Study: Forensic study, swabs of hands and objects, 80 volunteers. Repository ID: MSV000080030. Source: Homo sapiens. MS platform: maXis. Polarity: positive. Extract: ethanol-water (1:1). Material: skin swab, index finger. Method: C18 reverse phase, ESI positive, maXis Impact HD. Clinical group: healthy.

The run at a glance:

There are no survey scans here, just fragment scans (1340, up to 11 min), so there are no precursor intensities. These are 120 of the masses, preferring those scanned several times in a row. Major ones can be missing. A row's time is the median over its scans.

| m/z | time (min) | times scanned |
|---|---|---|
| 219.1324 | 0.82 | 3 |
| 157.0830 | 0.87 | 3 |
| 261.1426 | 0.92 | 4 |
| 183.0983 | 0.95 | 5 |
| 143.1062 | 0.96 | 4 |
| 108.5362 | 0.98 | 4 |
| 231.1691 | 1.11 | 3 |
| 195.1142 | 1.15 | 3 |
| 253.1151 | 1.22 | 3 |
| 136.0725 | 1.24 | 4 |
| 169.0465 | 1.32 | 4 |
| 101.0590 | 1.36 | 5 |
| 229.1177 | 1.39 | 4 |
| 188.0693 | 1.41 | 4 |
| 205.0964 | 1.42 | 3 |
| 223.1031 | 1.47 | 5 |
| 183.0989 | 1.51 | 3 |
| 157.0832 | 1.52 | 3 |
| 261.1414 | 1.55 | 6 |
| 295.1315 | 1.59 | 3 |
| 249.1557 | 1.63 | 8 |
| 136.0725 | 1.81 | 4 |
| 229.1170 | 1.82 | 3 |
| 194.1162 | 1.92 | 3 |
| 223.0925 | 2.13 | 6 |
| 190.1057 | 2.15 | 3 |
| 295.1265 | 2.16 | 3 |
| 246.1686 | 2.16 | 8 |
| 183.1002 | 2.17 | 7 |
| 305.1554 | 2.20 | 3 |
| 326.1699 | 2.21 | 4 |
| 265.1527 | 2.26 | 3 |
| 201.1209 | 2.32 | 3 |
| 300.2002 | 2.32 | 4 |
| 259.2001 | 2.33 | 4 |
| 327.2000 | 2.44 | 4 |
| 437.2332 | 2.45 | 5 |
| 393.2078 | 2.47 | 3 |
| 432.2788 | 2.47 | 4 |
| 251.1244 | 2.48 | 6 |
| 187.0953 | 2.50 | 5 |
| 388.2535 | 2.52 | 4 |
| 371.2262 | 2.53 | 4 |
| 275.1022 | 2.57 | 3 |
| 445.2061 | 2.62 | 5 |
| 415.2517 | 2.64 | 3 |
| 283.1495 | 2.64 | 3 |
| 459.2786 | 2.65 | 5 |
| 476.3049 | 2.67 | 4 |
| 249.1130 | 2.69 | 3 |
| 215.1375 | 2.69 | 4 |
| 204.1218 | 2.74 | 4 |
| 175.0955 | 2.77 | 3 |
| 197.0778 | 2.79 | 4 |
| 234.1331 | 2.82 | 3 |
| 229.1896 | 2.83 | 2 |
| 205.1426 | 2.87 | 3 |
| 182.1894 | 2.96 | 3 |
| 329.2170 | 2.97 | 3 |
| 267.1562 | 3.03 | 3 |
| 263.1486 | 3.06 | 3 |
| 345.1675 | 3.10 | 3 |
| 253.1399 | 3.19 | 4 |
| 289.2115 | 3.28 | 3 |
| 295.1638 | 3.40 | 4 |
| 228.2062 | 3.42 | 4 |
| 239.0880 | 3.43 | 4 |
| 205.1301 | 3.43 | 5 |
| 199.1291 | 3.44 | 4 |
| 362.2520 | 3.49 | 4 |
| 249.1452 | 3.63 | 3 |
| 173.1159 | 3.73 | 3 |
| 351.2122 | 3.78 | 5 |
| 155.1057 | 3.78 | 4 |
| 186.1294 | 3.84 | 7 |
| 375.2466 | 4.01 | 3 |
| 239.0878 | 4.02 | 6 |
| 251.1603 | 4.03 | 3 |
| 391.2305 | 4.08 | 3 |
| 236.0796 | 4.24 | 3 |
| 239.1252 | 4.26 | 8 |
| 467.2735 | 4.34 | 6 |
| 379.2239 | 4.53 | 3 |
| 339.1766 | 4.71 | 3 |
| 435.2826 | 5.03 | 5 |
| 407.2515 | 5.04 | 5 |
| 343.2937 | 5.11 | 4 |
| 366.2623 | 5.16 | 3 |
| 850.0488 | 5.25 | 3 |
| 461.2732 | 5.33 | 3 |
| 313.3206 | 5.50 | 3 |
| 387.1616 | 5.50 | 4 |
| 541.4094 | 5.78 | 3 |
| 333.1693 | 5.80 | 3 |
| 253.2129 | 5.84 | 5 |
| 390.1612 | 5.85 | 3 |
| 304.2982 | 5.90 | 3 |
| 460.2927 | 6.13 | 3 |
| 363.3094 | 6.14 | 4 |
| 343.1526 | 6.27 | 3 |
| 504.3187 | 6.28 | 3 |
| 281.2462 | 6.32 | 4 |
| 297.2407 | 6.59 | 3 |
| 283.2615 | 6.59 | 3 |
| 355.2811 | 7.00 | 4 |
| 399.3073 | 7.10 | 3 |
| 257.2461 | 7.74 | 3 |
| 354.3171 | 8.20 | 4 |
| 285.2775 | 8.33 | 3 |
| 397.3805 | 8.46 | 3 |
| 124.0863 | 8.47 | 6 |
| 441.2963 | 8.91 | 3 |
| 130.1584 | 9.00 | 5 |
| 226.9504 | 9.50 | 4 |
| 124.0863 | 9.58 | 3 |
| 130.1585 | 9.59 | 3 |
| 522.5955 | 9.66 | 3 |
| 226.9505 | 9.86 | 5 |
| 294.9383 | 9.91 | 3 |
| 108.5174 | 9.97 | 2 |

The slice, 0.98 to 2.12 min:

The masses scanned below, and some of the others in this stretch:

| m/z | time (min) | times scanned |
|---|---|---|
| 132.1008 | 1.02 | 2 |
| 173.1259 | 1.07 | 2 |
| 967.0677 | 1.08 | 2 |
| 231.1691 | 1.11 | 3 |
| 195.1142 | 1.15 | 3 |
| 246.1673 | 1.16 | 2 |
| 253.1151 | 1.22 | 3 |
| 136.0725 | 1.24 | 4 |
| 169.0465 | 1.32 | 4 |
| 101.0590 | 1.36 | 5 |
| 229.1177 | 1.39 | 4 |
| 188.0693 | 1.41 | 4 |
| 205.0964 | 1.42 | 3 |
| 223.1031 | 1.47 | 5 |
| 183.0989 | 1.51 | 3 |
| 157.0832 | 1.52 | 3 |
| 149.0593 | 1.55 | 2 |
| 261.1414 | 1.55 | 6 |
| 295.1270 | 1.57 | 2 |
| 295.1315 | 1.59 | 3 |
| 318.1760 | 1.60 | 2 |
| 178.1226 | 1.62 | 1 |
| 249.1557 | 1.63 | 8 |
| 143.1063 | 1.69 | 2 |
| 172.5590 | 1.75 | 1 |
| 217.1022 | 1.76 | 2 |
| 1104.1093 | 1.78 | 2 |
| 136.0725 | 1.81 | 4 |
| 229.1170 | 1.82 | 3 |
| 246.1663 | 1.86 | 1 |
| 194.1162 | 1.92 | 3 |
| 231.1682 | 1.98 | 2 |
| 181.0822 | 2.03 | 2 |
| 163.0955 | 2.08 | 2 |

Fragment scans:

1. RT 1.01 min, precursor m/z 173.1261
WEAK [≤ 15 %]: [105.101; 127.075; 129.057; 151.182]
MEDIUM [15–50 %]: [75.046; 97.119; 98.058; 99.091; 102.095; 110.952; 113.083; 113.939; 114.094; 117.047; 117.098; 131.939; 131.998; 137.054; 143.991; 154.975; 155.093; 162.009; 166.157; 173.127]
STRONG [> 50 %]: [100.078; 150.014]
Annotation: By mass alone: 105.101 C4H13N2O+, 99.091 C5H11N2+.

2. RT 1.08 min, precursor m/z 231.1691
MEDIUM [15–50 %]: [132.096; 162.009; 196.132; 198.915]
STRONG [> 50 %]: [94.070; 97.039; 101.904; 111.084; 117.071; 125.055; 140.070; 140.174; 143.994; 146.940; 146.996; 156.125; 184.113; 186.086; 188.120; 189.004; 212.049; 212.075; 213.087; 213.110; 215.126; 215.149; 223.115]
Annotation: Losses from the precursor: H2O + NH3 to 196.132.

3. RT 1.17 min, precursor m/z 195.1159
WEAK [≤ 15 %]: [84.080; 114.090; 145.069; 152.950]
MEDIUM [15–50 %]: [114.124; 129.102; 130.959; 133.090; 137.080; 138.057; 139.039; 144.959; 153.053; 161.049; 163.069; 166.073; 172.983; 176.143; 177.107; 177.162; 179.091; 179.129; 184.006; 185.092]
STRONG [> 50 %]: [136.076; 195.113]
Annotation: No annotation.

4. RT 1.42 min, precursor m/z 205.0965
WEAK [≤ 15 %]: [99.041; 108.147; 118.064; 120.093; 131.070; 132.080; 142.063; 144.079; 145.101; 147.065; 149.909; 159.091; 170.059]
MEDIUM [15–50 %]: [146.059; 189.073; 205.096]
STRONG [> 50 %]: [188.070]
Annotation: Formula C11H12N2O2, ion [M+H]+. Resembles Tryptophan (NC(Cc1c[nH]c2ccccc12)C(=O)O) but not peak for peak; possibly an isomer. Alternative with the same formula: O=C(O)CNCc1c[nH]c2ccccc12. Compound class: Organoheterocyclic compounds / Indoles and derivatives.
Peak assignments:
205.096 precursor
188.070 C11H10NO2+ loss of NH3
170.059 C11H8NO+ loss of H2O + NH3
159.091 C10H11N2+ loss of CH2O2
146.059 C9H8NO+ loss of C2H5NO
132.080 C9H10N+ loss of C2H3NO2
118.064 C8H8N+ loss of C3H5NO2

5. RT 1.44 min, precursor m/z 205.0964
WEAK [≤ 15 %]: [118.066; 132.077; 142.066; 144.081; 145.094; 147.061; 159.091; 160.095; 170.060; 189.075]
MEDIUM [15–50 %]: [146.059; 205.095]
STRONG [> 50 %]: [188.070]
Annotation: [M+H]+ of Tryptophan (C11H12N2O2); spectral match. NC(Cc1c[nH]c2ccccc12)C(=O)O The spectrum does not separate it from O=C(O)CNCc1c[nH]c2ccccc12. Belongs to Organoheterocyclic compounds > Indoles and derivatives.
Peak assignments:
205.095 precursor
188.070 C11H10NO2+ loss of NH3
170.060 C11H8NO+ loss of H2O + NH3
159.091 C10H11N2+ loss of CH2O2
146.059 C9H8NO+ loss of C2H5NO
144.081 C10H10N+ loss of CH3NO2

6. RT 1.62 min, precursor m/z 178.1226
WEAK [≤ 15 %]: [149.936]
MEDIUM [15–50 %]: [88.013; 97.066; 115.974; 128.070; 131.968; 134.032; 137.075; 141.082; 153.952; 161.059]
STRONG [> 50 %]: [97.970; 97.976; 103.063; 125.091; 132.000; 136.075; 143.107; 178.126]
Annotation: Losses from the precursor: C3H6 to 136.075.

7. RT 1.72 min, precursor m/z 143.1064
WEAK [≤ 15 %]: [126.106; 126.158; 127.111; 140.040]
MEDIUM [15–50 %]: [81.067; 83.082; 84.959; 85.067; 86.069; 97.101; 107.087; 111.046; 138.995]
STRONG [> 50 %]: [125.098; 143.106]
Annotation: Composition C8H15O2+; not identified further.

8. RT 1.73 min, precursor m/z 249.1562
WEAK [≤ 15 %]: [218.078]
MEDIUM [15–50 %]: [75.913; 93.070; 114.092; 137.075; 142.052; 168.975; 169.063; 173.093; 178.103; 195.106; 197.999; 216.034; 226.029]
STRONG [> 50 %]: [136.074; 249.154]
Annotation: By mass alone: 114.092 C6H12NO+, 93.070 C7H9+.

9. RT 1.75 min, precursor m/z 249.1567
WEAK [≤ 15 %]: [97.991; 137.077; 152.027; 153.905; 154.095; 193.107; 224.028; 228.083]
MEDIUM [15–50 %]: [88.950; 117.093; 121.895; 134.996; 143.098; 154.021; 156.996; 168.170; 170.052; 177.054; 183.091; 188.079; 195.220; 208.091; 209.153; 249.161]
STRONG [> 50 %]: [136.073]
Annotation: Ion formula probably C12H22N2NaO2+. Another ion of the same compound would help confirm this. Some main peaks are unassigned, so the spectrum may be mixed.

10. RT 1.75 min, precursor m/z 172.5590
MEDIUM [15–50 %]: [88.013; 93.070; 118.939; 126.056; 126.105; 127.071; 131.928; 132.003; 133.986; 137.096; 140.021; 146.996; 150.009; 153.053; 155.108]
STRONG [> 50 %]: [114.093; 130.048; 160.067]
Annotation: Unassigned.

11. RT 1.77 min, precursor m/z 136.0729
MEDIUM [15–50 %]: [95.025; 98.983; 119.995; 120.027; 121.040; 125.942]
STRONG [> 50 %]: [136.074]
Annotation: Ion formula probably C6H11NNaO+. This scan alone may not settle the call.

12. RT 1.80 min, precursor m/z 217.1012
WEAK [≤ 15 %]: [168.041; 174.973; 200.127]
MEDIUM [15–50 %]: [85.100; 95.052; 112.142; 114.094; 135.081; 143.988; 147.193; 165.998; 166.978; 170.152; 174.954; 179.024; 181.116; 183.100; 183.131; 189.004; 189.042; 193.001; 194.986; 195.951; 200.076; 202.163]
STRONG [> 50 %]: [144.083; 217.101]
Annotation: Not annotated.

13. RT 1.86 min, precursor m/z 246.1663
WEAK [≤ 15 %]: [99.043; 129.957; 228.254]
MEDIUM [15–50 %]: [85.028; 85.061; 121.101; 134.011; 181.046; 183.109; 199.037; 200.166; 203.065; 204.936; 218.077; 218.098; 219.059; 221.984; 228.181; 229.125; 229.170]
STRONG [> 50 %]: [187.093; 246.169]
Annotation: Losses from the precursor: C3H9N to 187.093.

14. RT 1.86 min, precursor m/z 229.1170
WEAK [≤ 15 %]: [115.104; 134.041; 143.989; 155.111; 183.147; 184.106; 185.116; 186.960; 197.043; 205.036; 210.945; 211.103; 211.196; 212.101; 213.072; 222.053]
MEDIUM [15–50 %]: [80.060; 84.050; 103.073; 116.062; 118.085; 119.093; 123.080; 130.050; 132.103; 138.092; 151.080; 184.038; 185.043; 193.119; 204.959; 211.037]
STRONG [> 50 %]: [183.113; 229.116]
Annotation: Composition C10H17N2O4+; not identified further. This scan alone may not settle the call.

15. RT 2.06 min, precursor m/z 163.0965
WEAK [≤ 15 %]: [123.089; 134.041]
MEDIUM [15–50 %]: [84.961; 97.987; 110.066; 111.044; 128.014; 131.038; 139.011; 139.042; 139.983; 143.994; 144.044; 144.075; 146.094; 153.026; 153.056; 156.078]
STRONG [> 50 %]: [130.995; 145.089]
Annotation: Ion formula probably C7H15O4+. Another ion of the same compound would help confirm this. Some main peaks are unassigned, so the spectrum may be mixed.

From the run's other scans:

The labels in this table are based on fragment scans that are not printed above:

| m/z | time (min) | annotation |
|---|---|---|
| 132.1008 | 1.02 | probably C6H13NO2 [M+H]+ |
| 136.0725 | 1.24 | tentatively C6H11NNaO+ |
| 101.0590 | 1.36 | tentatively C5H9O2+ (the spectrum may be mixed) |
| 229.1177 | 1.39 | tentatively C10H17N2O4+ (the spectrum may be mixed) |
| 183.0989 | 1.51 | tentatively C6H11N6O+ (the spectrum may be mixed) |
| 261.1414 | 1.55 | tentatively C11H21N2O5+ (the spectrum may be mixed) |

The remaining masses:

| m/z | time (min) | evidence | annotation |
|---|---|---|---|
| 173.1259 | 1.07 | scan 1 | unlabelled |
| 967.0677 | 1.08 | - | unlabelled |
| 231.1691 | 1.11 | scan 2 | unlabelled |
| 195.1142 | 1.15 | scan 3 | unlabelled |
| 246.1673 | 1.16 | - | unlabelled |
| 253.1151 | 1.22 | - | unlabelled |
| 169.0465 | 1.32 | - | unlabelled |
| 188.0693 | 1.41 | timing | probably [M+H-NH3]+ of the molecule that gives 205.0964 (putatively Tryptophan or an isomer) |
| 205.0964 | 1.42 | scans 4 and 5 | putatively Tryptophan or an isomer, C11H12N2O2 [M+H]+ |
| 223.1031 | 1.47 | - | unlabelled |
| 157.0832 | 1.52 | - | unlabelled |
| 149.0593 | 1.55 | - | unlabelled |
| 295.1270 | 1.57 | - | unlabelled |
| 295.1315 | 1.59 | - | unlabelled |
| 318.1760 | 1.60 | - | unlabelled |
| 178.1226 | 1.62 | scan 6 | unlabelled |
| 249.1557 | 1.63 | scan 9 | tentatively C12H22N2NaO2+ (the spectrum may be mixed) |
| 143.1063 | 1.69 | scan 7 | probably C8H15O2+ |
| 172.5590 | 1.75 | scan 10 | unlabelled |
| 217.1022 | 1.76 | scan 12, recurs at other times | unlabelled (perhaps background, or a peak's tail) |
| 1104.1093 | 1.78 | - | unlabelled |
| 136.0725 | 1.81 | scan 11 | tentatively C6H11NNaO+ |
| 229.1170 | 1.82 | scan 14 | probably C10H17N2O4+ |
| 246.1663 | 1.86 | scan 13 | unlabelled |
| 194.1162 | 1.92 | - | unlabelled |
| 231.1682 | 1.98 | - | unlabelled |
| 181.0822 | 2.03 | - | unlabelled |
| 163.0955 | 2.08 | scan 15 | tentatively C7H15O4+ (the spectrum may be mixed) |

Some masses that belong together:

- At 1.42 min, 2 masses probably come from one molecule, putatively Tryptophan or an isomer (C11H12N2O2): 205.0964 [M+H]+ and 188.0693 [M+H-NH3]+.